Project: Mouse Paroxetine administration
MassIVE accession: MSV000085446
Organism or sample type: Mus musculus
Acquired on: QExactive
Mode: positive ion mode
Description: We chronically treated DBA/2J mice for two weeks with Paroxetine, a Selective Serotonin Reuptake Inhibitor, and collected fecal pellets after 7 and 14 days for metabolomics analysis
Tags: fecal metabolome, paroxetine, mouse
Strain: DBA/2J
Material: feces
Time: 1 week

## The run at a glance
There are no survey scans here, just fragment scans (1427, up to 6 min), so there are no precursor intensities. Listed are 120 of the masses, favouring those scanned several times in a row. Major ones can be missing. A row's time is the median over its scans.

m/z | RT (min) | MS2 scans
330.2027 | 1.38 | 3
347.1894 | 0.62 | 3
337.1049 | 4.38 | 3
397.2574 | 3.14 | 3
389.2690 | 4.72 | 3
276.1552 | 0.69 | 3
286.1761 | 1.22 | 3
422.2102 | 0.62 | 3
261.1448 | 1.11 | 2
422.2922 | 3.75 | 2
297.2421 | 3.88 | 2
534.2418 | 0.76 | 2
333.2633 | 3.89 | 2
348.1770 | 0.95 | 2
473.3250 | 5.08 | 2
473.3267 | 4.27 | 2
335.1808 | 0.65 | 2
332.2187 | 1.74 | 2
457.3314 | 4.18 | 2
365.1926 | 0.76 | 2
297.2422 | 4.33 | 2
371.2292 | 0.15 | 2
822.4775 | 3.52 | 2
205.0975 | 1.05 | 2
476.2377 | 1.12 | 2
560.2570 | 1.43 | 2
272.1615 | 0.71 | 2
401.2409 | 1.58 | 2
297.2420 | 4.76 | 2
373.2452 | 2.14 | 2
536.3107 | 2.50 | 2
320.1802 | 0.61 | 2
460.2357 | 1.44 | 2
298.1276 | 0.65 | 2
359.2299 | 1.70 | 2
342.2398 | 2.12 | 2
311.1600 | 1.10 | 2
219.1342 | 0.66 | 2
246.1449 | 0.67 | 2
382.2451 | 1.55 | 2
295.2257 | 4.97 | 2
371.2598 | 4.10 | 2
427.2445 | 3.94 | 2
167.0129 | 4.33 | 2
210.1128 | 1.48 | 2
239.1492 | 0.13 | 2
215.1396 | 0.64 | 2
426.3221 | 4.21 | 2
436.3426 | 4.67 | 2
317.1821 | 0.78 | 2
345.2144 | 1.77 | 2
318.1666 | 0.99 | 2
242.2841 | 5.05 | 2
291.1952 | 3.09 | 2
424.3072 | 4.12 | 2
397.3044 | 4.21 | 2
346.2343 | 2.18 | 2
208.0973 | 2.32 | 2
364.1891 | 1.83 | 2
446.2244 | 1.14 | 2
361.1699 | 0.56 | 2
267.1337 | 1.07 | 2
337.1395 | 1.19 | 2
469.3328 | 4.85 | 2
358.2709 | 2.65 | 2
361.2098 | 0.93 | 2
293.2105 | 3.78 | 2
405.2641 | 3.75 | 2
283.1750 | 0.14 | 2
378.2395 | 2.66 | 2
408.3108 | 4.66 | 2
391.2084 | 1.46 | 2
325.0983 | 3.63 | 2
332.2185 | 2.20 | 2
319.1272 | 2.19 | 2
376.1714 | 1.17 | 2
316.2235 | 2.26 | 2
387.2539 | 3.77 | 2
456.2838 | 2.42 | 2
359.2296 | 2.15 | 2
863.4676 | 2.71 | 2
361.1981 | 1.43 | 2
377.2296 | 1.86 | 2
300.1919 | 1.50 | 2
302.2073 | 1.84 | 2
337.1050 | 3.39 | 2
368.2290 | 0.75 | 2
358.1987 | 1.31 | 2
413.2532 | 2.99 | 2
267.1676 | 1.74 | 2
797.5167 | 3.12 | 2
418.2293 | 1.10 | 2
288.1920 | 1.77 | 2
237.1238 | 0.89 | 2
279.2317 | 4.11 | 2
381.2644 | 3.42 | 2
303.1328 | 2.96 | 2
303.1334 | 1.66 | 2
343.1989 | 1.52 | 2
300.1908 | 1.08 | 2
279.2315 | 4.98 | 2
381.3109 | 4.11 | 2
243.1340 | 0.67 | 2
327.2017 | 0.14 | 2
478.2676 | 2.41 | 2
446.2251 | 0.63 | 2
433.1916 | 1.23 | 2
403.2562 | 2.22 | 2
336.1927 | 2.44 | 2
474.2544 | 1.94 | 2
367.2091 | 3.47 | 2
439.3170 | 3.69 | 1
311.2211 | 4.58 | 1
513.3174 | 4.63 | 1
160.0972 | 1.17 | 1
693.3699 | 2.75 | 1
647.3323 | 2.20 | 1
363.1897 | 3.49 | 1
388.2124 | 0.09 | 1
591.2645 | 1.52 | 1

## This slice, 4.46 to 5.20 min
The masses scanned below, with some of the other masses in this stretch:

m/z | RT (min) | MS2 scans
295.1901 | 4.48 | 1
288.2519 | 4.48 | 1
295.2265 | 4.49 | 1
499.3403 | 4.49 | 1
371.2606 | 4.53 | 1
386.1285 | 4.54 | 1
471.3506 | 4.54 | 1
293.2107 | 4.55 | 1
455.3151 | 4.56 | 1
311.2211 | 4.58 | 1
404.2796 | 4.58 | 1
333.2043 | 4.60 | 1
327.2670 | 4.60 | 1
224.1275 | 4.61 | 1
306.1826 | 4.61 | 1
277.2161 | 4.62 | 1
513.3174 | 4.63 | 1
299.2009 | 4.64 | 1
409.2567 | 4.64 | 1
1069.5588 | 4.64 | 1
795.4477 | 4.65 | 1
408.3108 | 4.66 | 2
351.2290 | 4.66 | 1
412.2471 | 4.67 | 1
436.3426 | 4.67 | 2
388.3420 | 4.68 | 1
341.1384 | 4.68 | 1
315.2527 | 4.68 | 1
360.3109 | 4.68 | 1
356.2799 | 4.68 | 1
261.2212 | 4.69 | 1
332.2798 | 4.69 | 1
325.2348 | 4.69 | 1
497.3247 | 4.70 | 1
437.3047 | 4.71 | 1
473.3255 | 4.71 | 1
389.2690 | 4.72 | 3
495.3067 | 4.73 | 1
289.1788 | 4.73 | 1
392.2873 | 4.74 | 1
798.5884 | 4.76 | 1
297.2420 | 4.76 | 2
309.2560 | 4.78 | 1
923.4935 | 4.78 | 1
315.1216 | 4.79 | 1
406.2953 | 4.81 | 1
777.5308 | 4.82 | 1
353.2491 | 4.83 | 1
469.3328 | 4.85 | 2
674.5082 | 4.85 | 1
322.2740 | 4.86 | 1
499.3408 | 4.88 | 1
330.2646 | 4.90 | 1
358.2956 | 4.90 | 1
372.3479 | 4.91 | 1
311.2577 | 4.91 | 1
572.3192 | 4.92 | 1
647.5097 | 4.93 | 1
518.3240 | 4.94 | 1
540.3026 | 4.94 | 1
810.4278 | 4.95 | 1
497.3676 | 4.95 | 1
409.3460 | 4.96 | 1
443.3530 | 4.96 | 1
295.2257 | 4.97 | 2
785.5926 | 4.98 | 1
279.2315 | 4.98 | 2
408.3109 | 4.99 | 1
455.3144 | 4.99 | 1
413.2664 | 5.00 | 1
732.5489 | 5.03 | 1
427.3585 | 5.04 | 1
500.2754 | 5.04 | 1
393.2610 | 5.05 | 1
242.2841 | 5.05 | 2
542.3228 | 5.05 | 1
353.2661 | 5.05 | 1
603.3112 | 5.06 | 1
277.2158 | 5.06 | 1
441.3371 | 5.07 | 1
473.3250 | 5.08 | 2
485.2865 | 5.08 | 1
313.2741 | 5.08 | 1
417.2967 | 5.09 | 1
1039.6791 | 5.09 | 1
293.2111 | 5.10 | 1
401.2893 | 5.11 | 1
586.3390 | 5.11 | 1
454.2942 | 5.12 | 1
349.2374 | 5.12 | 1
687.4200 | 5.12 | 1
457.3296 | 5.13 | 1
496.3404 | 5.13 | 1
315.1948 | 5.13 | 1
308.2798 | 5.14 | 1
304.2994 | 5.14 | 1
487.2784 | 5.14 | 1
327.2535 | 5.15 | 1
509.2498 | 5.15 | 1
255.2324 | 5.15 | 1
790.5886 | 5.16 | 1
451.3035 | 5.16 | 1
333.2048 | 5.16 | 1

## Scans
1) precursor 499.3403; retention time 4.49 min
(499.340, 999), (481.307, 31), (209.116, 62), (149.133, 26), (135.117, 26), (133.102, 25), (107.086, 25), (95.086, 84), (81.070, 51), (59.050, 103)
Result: Fragments with one fitting formula: 149.133 C11H17+, 135.117 C10H15+, 133.102 C10H13+, 107.086 C8H11+, 95.086 C7H11+, 81.070 C6H9+, 59.050 C3H7O+. No confident formula. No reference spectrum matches.

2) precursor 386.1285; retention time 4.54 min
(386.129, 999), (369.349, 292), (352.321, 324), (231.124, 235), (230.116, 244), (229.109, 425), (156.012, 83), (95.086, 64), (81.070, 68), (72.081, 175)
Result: Tentative composition C18H20N5O3S+.
Peaks:
  72.081 = C4H10N+
  81.070 = C6H9+
  95.086 = C7H11+
  156.012 = C6H6NO2S+
  229.109 = C12H13N4O+
  230.116 = C12H14N4O+•
  231.124 = C12H15N4O+
  386.129 = C18H20N5O3S+ (precursor)

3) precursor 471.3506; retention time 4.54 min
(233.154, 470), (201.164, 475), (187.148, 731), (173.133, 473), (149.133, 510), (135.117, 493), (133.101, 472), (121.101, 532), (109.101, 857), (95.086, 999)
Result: Likely formula C30H46O4 ([M+H]+, ion C30H47O4+). Class: Prenol lipids.
Peaks:
  95.086 = C7H11+
  109.101 = C8H13+
  121.101 = C9H13+
  133.101 = C10H13+
  135.117 = C10H15+
  149.133 = C11H17+
  173.133 = C13H17+
  187.148 = C14H19+
  201.164 = C15H21+
  233.154 = C15H21O2+

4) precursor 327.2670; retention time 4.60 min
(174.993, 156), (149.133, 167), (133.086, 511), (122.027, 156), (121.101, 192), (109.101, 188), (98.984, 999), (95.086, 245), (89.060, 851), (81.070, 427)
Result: Tentative composition C23H35O+. A better scan would help confirm this. Some main peaks are unassigned, so the spectrum may be mixed.

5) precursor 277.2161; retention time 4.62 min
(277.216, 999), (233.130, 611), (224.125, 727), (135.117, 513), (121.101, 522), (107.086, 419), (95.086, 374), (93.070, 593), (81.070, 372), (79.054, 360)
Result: The ion is C18H29O2+. Class: Fatty Acyls.
Peaks:
  79.054 = C6H7+
  81.070 = C6H9+
  93.070 = C7H9+
  95.086 = C7H11+
  107.086 = C8H11+
  121.101 = C9H13+
  135.117 = C10H15+
  277.216 = C18H29O2+ (precursor)

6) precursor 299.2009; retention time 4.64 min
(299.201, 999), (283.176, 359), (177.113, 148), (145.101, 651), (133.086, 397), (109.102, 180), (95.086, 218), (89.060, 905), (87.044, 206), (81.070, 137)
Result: Likely formula C20H26O2 ([M+H]+, ion C20H27O2+).
Chance of each structure:
  0.17 CC(C)(O)c1ccc2c(c1)CCC1C(C)(C(=O)O)CCCC21C as [M+H-H2O]+
  0.12 C=C(C)c1ccc2c(c1)CCC1C(C)(C(=O)O)CCCC21C as [M+H]+
  0.07 C=CCc1ccc2c(c1)CCC1C(C)(C(=O)O)CCCC21C as [M+H]+
  0.64 other
Peaks:
  81.070 = C6H9+
  87.044 = C4H7O2+
  95.086 = C7H11+
  109.102 = C8H13+
  145.101 = C11H13+
  299.201 = C20H27O2+ (precursor)

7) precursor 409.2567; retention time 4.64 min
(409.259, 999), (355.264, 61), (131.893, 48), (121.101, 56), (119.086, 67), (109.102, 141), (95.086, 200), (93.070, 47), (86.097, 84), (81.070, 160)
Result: Fragments with one fitting formula: 121.101 C9H13+, 119.086 C9H11+, 109.102 C8H13+, 95.086 C7H11+, 93.070 C7H9+, 86.097 C5H12N+, 81.070 C6H9+. Commonly read as 86.097 (leucine or isoleucine immonium), though other structures fit. No confident formula. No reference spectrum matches.

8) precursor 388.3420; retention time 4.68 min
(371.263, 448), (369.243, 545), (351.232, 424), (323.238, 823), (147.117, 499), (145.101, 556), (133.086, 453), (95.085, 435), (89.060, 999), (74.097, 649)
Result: Tentative composition C22H46NO4+.
Peaks:
  95.085 = C7H11+
  145.101 = C11H13+
  147.117 = C11H15+

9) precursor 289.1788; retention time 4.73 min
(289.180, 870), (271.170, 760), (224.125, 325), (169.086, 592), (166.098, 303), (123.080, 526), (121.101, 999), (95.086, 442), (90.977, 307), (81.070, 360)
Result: Likely formula C18H24O3 ([M+H]+, ion C18H25O3+).
Peaks:
  81.070 = C6H9+
  95.086 = C7H11+
  121.101 = C9H13+
  123.080 = C8H11O+
  169.086 = C9H13O3+
  271.170 = C18H23O2+ (H2O lost)
  289.180 = C18H25O3+ (precursor)

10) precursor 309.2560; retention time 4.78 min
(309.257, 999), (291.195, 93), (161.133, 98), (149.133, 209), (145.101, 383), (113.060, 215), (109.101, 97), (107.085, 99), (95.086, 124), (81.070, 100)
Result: Tentative composition C23H33+. Possibly formed in the source.
Peaks:
  81.070 = C6H9+
  95.086 = C7H11+
  107.085 = C8H11+
  109.101 = C8H13+
  145.101 = C11H13+
  149.133 = C11H17+
  161.133 = C12H17+
  309.257 = C23H33+ (precursor)

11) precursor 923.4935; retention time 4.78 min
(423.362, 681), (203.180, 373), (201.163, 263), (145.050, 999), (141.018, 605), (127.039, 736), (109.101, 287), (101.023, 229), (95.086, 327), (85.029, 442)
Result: Fragments with one fitting formula: 109.101 C8H13+, 101.023 C4H5O3+, 95.086 C7H11+, 85.029 C4H5O2+. No confident formula. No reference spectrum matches.

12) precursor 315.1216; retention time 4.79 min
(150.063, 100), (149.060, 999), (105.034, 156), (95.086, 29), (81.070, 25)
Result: [M+H]+ of C18H18O5; best candidate, uncertain: Diethylene glycol dibenzoate, O=C(OCCOCCOC(=O)c1ccccc1)c1ccccc1.
Chance of each structure for C18H18O5 [M+H]+:
  0.52 Diethylene glycol dibenzoate, O=C(OCCOCCOC(=O)c1ccccc1)c1ccccc1
  0.48 other
Peaks:
  105.034 = C7H5O+
  149.060 = C9H9O2+

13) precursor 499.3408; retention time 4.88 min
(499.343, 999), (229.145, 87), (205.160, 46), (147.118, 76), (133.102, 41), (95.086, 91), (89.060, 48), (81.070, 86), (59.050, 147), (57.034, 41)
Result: Fragments with one fitting formula: 147.118 C11H15+, 133.102 C10H13+, 95.086 C7H11+, 89.060 C4H9O2+, 81.070 C6H9+, 59.050 C3H7O+, 57.034 C3H5O+. Commonly read as 89.060 (polyethylene glycol unit), though other structures fit. No confident formula. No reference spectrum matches.

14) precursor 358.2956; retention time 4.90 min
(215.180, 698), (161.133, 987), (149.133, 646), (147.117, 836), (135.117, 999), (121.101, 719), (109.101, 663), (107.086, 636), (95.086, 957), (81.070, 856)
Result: Likely formula C20H36O4 ([M+NH4]+, ion C20H40NO4+). A better scan would help confirm this.
Peaks:
  81.070 = C6H9+
  95.086 = C7H11+
  107.086 = C8H11+
  109.101 = C8H13+
  121.101 = C9H13+
  135.117 = C10H15+
  147.117 = C11H15+
  149.133 = C11H17+
  161.133 = C12H17+

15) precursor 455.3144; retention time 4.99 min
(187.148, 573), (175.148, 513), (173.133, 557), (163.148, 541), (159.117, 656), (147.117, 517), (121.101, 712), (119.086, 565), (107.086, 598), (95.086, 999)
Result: The ion is C29H43O4+. Possibly formed in the source.
Peaks:
  95.086 = C7H11+
  107.086 = C8H11+
  119.086 = C9H11+
  121.101 = C9H13+
  147.117 = C11H15+
  159.117 = C12H15+
  163.148 = C12H19+
  173.133 = C13H17+
  175.148 = C13H19+
  187.148 = C14H19+

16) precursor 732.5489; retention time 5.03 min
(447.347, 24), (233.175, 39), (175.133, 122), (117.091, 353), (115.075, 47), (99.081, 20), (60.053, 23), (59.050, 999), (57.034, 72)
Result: [M+NH4]+ of C36H74O13: PPG (12), CC(O)COC(C)COC(C)COC(C)COC(C)COC(C)COC(C)COC(C)COC(C)COC(C)COC(C)COC(C)CO. Class: Organooxygen compounds.
Chance of each structure for C36H74O13 [M+NH4]+:
  0.95 PPG (12), CC(O)COC(C)COC(C)COC(C)COC(C)COC(C)COC(C)COC(C)COC(C)COC(C)COC(C)COC(C)CO
  0.05 other
Peaks:
  57.034 = C3H5O+
  59.050 = C3H7O+
  115.075 = C6H11O2+
  117.091 = C6H13O2+
  175.133 = C9H19O3+

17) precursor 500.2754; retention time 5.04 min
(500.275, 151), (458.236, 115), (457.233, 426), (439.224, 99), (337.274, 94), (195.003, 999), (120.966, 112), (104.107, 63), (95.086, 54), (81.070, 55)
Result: Likely formula C23H44NO7P ([M+Na]+, ion C23H44NNaO7P+). Class: Glycerophospholipids.
Chance of each structure for C23H44NO7P [M+Na]+:
  0.24 GP-NAE 18:2, CCCCCC=CCC=CCCCCCCCC(=O)NCCOP(=O)(O)OCC(O)CO
  0.76 other
Peaks:
  81.070 = C6H9+
  95.086 = C7H11+
  104.107 = C5H14NO+
  195.003 = C3H9NaO6P+
  439.224 = C21H37NaO6P+ (C2H7NO lost)
  457.233 = C21H39NaO7P+ (C2H5N lost)
  500.275 = C23H44NNaO7P+ (precursor)

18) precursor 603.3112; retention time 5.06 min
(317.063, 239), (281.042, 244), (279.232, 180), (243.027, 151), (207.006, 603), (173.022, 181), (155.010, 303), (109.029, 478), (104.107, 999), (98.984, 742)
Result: Fragments with one fitting formula: 104.107 C5H14NO+. Commonly read as 104.107 (choline), though other structures fit. No confident formula. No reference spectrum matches.

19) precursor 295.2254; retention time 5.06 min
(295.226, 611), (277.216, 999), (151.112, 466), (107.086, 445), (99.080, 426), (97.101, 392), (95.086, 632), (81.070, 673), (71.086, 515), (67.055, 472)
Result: The ion is C18H31O3+.
Peaks:
  67.055 = C5H7+
  71.086 = C5H11+
  81.070 = C6H9+
  95.086 = C7H11+
  97.101 = C7H13+
  99.080 = C6H11O+
  107.086 = C8H11+
  151.112 = C10H15O+
  277.216 = C18H29O2+ (H2O lost)
  295.226 = C18H31O3+ (precursor)

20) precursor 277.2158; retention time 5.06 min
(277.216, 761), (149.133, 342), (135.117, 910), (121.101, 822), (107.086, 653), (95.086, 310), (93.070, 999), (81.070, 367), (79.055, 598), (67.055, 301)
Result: The ion is C18H29O2+. Class: Fatty Acyls.
Peaks:
  67.055 = C5H7+
  79.055 = C6H7+
  81.070 = C6H9+
  93.070 = C7H9+
  95.086 = C7H11+
  107.086 = C8H11+
  121.101 = C9H13+
  135.117 = C10H15+
  149.133 = C11H17+
  277.216 = C18H29O2+ (precursor)

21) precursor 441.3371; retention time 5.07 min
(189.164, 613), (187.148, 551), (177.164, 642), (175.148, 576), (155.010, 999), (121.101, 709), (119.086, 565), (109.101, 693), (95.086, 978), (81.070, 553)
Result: The ion is C29H45O3+. A better scan would help confirm this.
Chance of each structure for C29H44O3 [M+H]+:
  0.05 CC1C(=O)CCC2(C)C1CCC1(C)C2CCC2C3=CC(C)(C)CCC3(C(=O)O)CCC21C
  0.04 1-Norbetulonic acid, C=C(C)C1CCC2(C(=O)O)CCC3(C)C(CCC4C5(C)CC(=O)C(C)(C)C5CCC43C)C12
  0.03 Akebonic Acid, C=C1CCC2(C(=O)O)CCC3(C)C(=CCC4C5(C)CCC(O)C(C)(C)C5CCC43C)C2C1
  0.88 other
Peaks:
  81.070 = C6H9+
  95.086 = C7H11+
  109.101 = C8H13+
  119.086 = C9H11+
  121.101 = C9H13+
  175.148 = C13H19+
  177.164 = C13H21+
  187.148 = C14H19+
  189.164 = C14H21+

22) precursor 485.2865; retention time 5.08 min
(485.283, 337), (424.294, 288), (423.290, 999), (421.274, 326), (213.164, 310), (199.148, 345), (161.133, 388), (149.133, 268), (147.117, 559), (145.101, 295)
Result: The ion is C29H41O6+.
Peaks:
  145.101 = C11H13+
  147.117 = C11H15+
  149.133 = C11H17+
  161.133 = C12H17+
  199.148 = C15H19+
  213.164 = C16H21+
  421.274 = C28H37O3+ (CH2O2 + H2O lost)
  423.290 = C28H39O3+ (CH2O3 lost)

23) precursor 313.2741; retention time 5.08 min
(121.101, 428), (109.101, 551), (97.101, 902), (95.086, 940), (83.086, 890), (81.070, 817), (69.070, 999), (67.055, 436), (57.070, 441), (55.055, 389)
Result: The ion is C19H37O3+. Class: Fatty Acyls.
Peaks:
  55.055 = C4H7+
  57.070 = C4H9+
  67.055 = C5H7+
  69.070 = C5H9+
  81.070 = C6H9+
  83.086 = C6H11+
  95.086 = C7H11+
  97.101 = C7H13+
  109.101 = C8H13+
  121.101 = C9H13+

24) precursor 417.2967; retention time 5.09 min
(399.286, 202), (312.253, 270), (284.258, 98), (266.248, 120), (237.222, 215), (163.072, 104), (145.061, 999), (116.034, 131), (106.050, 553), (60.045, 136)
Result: Likely formula C21H40N2O6 ([M+H]+, ion C21H41N2O6+). Class: Carboxylic acids and derivatives.
Chance of each structure for C21H40N2O6 [M+H]+:
  0.15 CCCCCCCCCCCCCC(O)CC(=O)NCC(=O)NC(CO)C(=O)O (in silico)
  0.06 CC(C)CCCCCCCCCCC(O)CC(=O)NCC(=O)NC(CO)C(=O)O (in silico)
  0.79 other
Peaks:
  60.045 = C2H6NO+
  106.050 = C3H8NO3+
  116.034 = C4H6NO3+
  145.061 = C5H9N2O3+
  163.072 = C5H11N2O4+
  237.222 = C16H29O+
  266.248 = C17H32NO+
  284.258 = C17H34NO2+
  312.253 = C18H34NO3+
  399.286 = C21H39N2O5+ (H2O lost)

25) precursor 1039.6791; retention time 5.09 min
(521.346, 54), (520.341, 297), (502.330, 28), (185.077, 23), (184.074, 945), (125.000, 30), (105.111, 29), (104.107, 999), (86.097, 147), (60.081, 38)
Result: Tentative composition C52H101N2O14P2+. Class: Glycerophospholipids.
Peaks:
  86.097 = C5H12N+
  104.107 = C5H14NO+
  184.074 = C5H15NO4P+

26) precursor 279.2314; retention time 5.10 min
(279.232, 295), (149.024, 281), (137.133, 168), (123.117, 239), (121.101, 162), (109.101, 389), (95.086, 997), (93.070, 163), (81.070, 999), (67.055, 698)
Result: The ion is C18H31O2+. Class: Fatty Acyls.
Peaks:
  67.055 = C5H7+
  81.070 = C6H9+
  93.070 = C7H9+
  95.086 = C7H11+
  109.101 = C8H13+
  121.101 = C9H13+
  123.117 = C9H15+
  137.133 = C10H17+
  279.232 = C18H31O2+ (precursor)

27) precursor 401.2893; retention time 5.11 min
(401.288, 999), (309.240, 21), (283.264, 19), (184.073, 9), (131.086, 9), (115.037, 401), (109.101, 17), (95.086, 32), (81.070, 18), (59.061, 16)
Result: Likely formula C20H42O6 ([M+Na]+, ion C20H42NaO6+).
Peaks:
  81.070 = C6H9+
  95.086 = C7H11+
  109.101 = C8H13+
  115.037 = C3H8NaO3+
  283.264 = C18H35O2+
  309.240 = C17H34NaO3+ (C3H8O3 lost)
  401.288 = C20H42NaO6+ (precursor)

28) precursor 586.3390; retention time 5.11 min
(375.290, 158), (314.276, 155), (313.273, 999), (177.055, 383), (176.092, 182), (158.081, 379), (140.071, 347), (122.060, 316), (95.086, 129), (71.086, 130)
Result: Tentative composition C26H53NO11P+.
Peaks:
  71.086 = C5H11+
  95.086 = C7H11+
  122.060 = C7H8NO+
  140.071 = C7H10NO2+
  158.081 = C7H12NO3+
  176.092 = C7H14NO4+
  177.055 = C10H9O3+
  313.273 = C19H37O3+
  375.290 = C24H39O3+

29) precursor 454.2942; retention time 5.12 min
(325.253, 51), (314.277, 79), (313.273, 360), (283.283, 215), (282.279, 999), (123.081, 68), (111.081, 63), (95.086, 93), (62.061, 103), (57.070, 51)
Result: lysophosphatidylethanolamine; LPE 16:0; C21H44NO7P; [M+H]+.
Peaks:
  57.070 = C4H9+
  62.061 = C2H8NO+
  95.086 = C7H11+
  111.081 = C7H11O+
  123.081 = C8H11O+
  282.279 = C18H36NO+
  313.273 = C19H37O3+
  325.253 = C16H38O4P+

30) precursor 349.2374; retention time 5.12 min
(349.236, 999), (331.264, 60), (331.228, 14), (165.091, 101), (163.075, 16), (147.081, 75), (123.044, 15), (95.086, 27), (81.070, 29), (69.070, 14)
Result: Neutral losses: H2O to 331.228. Fragments with one fitting formula: 95.086 C7H11+, 81.070 C6H9+, 69.070 C5H9+. No confident formula. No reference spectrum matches.

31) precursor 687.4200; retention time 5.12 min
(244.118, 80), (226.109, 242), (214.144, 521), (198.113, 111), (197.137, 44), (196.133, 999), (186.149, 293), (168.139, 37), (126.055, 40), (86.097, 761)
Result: Likely formula C33H55N3O11 ([M+NH4]+, ion C33H59N4O11+). Class: Peptidomimetics.
Chance of each structure for C33H55N3O11 [M+NH4]+:
  0.20 CC(C)C1OC(=O)C(C(C)C)N(C)C(=O)C(C(C)C)OC(=O)C(C(C)C(=O)O)N(C)C(=O)C(C(C)C)OC(=O)C(C(C)C)N(C)C1=O (in silico)
  0.03 CC(C)C1OC(=O)C(C(C)C)N(C)C(=O)C(C(C)C)OC(=O)C(C(C)C)N(C)C(=O)C(C(C)C(=O)O)OC(=O)C(C(C)C)N(C)C1=O (in silico)
  0.77 other
Peaks:
  86.097 = C5H12N+
  126.055 = C6H8NO2+
  186.149 = C10H20NO2+
  196.133 = C11H18NO2+
  198.113 = C10H16NO3+
  214.144 = C11H20NO3+
  226.109 = C11H16NO4+
  244.118 = C11H18NO5+

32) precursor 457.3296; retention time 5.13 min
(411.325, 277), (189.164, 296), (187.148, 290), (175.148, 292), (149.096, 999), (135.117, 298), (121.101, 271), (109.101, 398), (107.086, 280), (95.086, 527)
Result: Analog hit: Betulonic acid | C=C(C)C1CCC2(C(=O)O)CCC3(C)C(CCC4C5(C)CCC(=O)C(C)(C)C5CCC43C)C12 | [M+H]+ | delta +1.9793 | +O -CH2. Ion C29H45O4+, neutral C29H44O4. The link is tentative.
Peaks:
  95.086 = C7H11+
  107.086 = C8H11+
  109.101 = C8H13+
  121.101 = C9H13+
  135.117 = C10H15+
  149.096 = C10H13O+
  175.148 = C13H19+
  187.148 = C14H19+
  189.164 = C14H21+
  411.325 = C28H43O2+ (CH2O2 lost)

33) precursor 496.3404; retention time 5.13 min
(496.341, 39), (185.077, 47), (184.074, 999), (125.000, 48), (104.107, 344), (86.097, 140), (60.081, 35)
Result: LPC 16:0, C24H50NO7P, [M+H]+; lysophosphatidylcholine by its class-specific fragments.
Peaks:
  86.097 = C5H12N+
  104.107 = C5H14NO+
  125.000 = C2H6O4P+
  184.074 = C5H15NO4P+
  496.341 = C24H51NO7P+ (precursor)

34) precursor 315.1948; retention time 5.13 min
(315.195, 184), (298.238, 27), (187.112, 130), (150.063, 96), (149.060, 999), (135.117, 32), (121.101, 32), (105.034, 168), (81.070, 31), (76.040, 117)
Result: Likely formula C20H26O3 ([M+H]+, ion C20H27O3+).
Chance of each structure for C20H26O3 [M+H]+:
  0.25 CC(C)c1ccc2c(c1)C(=O)CC1C(C)(C(=O)O)CCCC21C
  0.12 CC(C)c1ccc2c(c1)C(=O)CC1C(C)(OC=O)CCCC21C
  0.07 C=C(CO)c1ccc2c(c1)CCC1C(C)(C(=O)O)CCCC21C
  0.05 Estradiol acetate, CC(=O)Oc1ccc2c(c1)CCC1C2CCC2(C)C(O)CCC12
  0.03 CC(C)c1c(O)ccc2c1C=CC1C(C)(C(=O)O)CCCC21C
  0.48 other
Peaks:
  105.034 = C7H5O+
  149.060 = C9H9O2+
  187.112 = C13H15O+
  315.195 = C20H27O3+ (precursor)

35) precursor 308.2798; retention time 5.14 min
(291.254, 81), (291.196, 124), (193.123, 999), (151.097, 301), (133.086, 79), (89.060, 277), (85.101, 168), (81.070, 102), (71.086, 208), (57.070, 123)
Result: Likely formula C16H34O4 ([M+NH4]+, ion C16H38NO4+). Class: Organooxygen compounds.
Chance of each structure for C16H34O4 [M+NH4]+:
  0.10 2-[2-(2-decoxyethoxy)ethoxy]ethanol, CCCCCCCCCCOCCOCCOCCO
  0.04 2-[2-[2-(7-methylnonoxy)ethoxy]ethoxy]ethanol, CCC(C)CCCCCCOCCOCCOCCO
  0.04 2-[2-[2-(3-methylnonoxy)ethoxy]ethoxy]ethanol, CCCCCCC(C)CCOCCOCCOCCO
  0.03 2-[2-[2-(8-methylnonoxy)ethoxy]ethoxy]ethanol, CC(C)CCCCCCCOCCOCCOCCO
  0.03 2-[2-[2-(2-methylnonoxy)ethoxy]ethoxy]ethanol, CCCCCCCC(C)COCCOCCOCCO
  0.76 other
Peaks:
  57.070 = C4H9+
  71.086 = C5H11+
  81.070 = C6H9+
  85.101 = C6H13+
  151.097 = C6H15O4+
  291.254 = C16H35O4+ (NH3 lost)

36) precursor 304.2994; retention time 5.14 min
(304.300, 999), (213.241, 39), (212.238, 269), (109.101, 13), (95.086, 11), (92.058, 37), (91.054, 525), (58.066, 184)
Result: Benzododecinium, CCCCCCCCCCCC[N+](C)(C)Cc1ccccc1 or a close isomer (C21H38N, [M]+). Class: Benzene and substituted derivatives.
Peaks:
  58.066 = C3H8N+
  91.054 = C7H7+
  212.238 = C14H30N+ (C7H8 lost)
  304.300 = C21H38N+ (precursor)

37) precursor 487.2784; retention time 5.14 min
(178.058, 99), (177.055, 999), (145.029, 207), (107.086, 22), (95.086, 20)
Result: Formula candidates: C27H39N2O6+ 0.08. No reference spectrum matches.

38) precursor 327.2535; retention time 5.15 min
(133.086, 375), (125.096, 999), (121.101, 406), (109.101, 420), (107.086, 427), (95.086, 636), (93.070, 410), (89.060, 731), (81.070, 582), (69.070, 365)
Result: Level 3: related to FA 18:1;O2, with +C (+12.0000 Da). That gives C19H34O4 ([M+H]+). The link is tentative.
Peaks:
  69.070 = C5H9+
  81.070 = C6H9+
  93.070 = C7H9+
  95.086 = C7H11+
  107.086 = C8H11+
  109.101 = C8H13+
  121.101 = C9H13+
  125.096 = C8H13O+

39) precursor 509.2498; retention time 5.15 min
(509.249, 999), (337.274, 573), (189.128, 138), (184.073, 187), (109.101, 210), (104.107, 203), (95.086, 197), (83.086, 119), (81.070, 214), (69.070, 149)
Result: Fragments with one fitting formula: 109.101 C8H13+, 104.107 C5H14NO+, 95.086 C7H11+, 83.086 C6H11+, 81.070 C6H9+, 69.070 C5H9+. Commonly read as 104.107 (choline), though other structures fit. Formula candidates: C25H37N2O9+ 0.21. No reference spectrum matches.

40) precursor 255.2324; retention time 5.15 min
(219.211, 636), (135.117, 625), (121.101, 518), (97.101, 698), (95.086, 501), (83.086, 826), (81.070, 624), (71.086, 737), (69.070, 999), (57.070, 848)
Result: The ion is C16H31O2+. Class: Fatty Acyls.
Peaks:
  57.070 = C4H9+
  69.070 = C5H9+
  71.086 = C5H11+
  81.070 = C6H9+
  83.086 = C6H11+
  95.086 = C7H11+
  97.101 = C7H13+
  121.101 = C9H13+
  135.117 = C10H15+
  219.211 = C16H27+ (2 H2O lost)

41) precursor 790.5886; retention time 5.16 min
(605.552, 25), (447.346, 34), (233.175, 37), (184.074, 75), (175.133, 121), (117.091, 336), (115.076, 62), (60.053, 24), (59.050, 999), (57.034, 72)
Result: [M+NH4]+ of C39H80O14, probably CC(O)COC(C)COC(C)COC(C)COC(C)COC(C)COC(C)COC(C)COC(C)COC(C)COC(C)COC(C)COC(C)CO. Class: Organooxygen compounds.
Chance of each structure for C39H80O14 [M+NH4]+:
  0.77 CC(O)COC(C)COC(C)COC(C)COC(C)COC(C)COC(C)COC(C)COC(C)COC(C)COC(C)COC(C)COC(C)CO
  0.23 other
Peaks:
  57.034 = C3H5O+
  59.050 = C3H7O+
  115.076 = C6H11O2+
  117.091 = C6H13O2+
  175.133 = C9H19O3+

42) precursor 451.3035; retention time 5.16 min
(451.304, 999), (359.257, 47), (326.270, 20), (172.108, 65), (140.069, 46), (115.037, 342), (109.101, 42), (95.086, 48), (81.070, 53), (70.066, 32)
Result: Likely formula C24H44O6 ([M+Na]+, ion C24H44NaO6+).
Peaks:
  81.070 = C6H9+
  95.086 = C7H11+
  109.101 = C8H13+
  115.037 = C3H8NaO3+
  451.304 = C24H44NaO6+ (precursor)

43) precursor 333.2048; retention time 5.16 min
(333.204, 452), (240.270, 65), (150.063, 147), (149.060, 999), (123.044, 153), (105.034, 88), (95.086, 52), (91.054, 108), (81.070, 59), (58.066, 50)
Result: Tentative composition C20H29O4+. This spectrum alone may not be enough to confirm it.
Chance of each structure for C20H28O4 [M+H]+:
  0.11 CC(C)(O)c1ccc2c(c1)C(O)CC1C(C)(C(=O)O)CCCC21C
  0.03 CC12CCC3C(C(C(=O)O)C=C4CC(O)CCC43C)C1CCC2=O
  0.86 other
Peaks:
  81.070 = C6H9+
  91.054 = C7H7+
  95.086 = C7H11+
  105.034 = C7H5O+
  123.044 = C7H7O2+
  149.060 = C9H9O2+
  333.204 = C20H29O4+ (precursor)

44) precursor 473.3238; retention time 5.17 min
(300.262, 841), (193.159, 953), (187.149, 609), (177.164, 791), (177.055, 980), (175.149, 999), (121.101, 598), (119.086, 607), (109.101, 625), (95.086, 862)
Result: Likely formula C29H44O5 ([M+H]+, ion C29H45O5+).
Peaks:
  95.086 = C7H11+
  109.101 = C8H13+
  119.086 = C9H11+
  121.101 = C9H13+
  175.149 = C13H19+
  177.055 = C10H9O3+
  177.164 = C13H21+
  187.149 = C14H19+
  193.159 = C13H21O+

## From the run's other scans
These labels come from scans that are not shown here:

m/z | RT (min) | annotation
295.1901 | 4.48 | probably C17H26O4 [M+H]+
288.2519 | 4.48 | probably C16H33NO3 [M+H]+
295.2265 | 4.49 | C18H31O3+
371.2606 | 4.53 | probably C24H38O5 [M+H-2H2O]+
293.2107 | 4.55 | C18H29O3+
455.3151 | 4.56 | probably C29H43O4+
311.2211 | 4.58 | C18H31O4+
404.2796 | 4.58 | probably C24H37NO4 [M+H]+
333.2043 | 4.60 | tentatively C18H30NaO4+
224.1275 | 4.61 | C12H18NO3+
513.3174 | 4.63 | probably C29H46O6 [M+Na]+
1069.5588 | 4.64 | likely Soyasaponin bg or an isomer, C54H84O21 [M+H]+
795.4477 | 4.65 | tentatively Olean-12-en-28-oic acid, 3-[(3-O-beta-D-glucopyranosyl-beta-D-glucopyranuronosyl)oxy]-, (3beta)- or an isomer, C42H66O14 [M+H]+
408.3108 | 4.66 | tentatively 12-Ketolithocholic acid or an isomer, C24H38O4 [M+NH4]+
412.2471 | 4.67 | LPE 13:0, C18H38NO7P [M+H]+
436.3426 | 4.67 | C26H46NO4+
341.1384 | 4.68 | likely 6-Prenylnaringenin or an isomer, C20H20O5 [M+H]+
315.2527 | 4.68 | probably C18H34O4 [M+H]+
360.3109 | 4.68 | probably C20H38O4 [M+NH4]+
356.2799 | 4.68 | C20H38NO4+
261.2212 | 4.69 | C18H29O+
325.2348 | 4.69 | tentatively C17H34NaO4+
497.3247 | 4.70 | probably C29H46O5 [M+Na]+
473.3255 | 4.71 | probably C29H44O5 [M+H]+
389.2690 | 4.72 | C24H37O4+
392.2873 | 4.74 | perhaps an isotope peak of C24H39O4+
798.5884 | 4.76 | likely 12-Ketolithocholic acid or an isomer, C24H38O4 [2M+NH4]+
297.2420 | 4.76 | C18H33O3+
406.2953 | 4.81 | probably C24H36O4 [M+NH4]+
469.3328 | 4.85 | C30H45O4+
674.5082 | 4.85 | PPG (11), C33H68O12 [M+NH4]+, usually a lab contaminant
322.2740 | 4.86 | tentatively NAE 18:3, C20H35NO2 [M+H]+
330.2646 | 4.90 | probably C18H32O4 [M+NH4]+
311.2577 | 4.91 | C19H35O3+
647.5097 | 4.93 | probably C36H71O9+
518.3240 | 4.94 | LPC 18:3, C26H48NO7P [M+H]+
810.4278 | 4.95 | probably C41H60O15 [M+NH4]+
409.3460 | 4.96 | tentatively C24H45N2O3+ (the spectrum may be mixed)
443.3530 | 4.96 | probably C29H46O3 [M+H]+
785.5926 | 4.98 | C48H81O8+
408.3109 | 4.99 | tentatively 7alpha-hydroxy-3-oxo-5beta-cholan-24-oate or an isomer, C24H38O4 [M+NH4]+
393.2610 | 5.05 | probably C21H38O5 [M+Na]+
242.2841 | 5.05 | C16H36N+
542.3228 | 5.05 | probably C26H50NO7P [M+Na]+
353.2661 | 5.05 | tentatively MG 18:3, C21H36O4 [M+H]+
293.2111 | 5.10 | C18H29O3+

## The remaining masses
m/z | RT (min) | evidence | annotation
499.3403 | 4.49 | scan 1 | unassigned
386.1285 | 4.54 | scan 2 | tentatively C18H20N5O3S+
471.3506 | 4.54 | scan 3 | probably C30H46O4 [M+H]+
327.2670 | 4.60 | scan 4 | tentatively C23H35O+ (the spectrum may be mixed)
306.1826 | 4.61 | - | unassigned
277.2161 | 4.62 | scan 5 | C18H29O2+
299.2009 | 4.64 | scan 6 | probably C20H26O2 [M+H]+
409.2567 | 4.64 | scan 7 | unassigned
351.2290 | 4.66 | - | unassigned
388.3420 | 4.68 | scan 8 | tentatively C22H46NO4+
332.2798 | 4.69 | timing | probably [M+NH4]+ of the molecule that gives 315.2527 (C18H34O4)
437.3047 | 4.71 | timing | probably [M+H-2H2O]+ of the molecule that gives 473.3255 (C29H44O5)
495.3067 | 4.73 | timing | probably [M+Na]+ of the molecule that gives 473.3255 (C29H44O5)
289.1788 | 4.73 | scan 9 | probably C18H24O3 [M+H]+
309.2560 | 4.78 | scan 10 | tentatively C23H33+
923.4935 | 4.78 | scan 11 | unassigned
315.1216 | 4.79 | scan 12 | tentatively Diethylene glycol dibenzoate, C18H18O5 [M+H]+, usually a lab contaminant
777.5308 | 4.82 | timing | probably [2M+H]+ of the molecule that gives 406.2953 (C24H36O4)
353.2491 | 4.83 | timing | probably [M+H-2H2O]+ of the molecule that gives 406.2953 (C24H36O4)
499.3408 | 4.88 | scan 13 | unassigned
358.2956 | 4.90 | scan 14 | probably C20H36O4 [M+NH4]+
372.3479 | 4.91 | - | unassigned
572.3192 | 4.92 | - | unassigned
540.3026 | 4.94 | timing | probably [M+Na]+ of the molecule that gives 518.3240 (LPC 18:3)
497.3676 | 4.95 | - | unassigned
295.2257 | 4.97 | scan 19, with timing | probably [M+H-H2O]+ of the molecule that gives 330.2646 (C18H32O4)
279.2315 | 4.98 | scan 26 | C18H31O2+
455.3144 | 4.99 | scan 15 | C29H43O4+
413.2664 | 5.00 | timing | probably [M+Na]+ of the molecule that gives 408.3109 (tentatively 7alpha-hydroxy-3-oxo-5beta-cholan-24-oate or an isomer)
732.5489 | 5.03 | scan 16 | PPG (12), C36H74O13 [M+NH4]+, usually a lab contaminant
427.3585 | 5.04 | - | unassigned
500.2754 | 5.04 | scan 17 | probably C23H44NO7P [M+Na]+
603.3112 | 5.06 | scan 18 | unassigned
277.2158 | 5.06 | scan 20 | C18H29O2+
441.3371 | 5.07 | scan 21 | probably C29H45O3+
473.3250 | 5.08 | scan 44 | probably C29H44O5 [M+H]+
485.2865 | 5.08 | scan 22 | C29H41O6+
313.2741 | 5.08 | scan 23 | C19H37O3+
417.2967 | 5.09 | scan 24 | probably C21H40N2O6 [M+H]+
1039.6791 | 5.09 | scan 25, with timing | probably [2M+H]+ of the molecule that gives 542.3228 (C26H50NO7P)
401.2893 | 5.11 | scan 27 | probably C20H42O6 [M+Na]+
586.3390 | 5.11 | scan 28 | tentatively C26H53NO11P+
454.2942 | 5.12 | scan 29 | LPE 16:0, C21H44NO7P [M+H]+
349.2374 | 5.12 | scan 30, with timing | probably [M+Na]+ of the molecule that gives 327.2535 (C19H34O4)
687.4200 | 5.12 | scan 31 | probably C33H55N3O11 [M+NH4]+
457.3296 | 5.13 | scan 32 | probably C29H44O4 [M+H]+
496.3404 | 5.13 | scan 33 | LPC 16:0, C24H50NO7P [M+H]+
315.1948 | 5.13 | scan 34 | probably C20H26O3 [M+H]+
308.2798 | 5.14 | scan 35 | probably C16H34O4 [M+NH4]+
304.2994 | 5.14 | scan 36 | Benzododecinium or an isomer, C21H38N [M]+, usually a lab contaminant
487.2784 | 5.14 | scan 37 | unassigned
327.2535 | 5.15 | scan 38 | probably C19H34O4 [M+H]+
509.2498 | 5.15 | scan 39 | unassigned
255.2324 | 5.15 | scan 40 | C16H31O2+
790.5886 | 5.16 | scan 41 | likely CC(O)COC(C)COC(C)COC(C)COC(C)COC(C)COC(C)COC(C)COC(C)COC(C)COC(C)COC(C)COC(C)CO, C39H80O14 [M+NH4]+, usually a lab contaminant
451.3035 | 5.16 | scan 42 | probably C24H44O6 [M+Na]+
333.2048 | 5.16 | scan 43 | tentatively C20H29O4+

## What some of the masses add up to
- At 4.68 min, 2 masses probably come from one molecule, C18H34O4: 315.2527 [M+H]+ and 332.2798 [M+NH4]+.
- At 4.71 min, 3 masses probably come from one molecule, C29H44O5: 473.3255 [M+H]+, 495.3067 [M+Na]+ and 437.3047 [M+H-2H2O]+.
- At 4.81 min, 3 masses probably come from one molecule, C24H36O4: 406.2953 [M+NH4]+, 353.2491 [M+H-2H2O]+ and 777.5308 [2M+H]+.
- At 4.90 min, 2 masses probably come from one molecule, C18H32O4: 330.2646 [M+NH4]+ and 295.2257 [M+H-H2O]+.
- At 4.94 min, 2 masses probably come from one molecule, LPC 18:3 (C26H48NO7P): 518.3240 [M+H]+ and 540.3026 [M+Na]+.
- At 4.99 min, 2 masses probably come from one molecule, tentatively 7alpha-hydroxy-3-oxo-5beta-cholan-24-oate or an isomer (C24H38O4): 408.3109 [M+NH4]+ and 413.2664 [M+Na]+.
- At 5.05 min, 2 masses probably come from one molecule, C26H50NO7P: 542.3228 [M+Na]+ and 1039.6791 [2M+H]+.
- At 5.15 min, 2 masses probably come from one molecule, C19H34O4: 327.2535 [M+H]+ and 349.2374 [M+Na]+.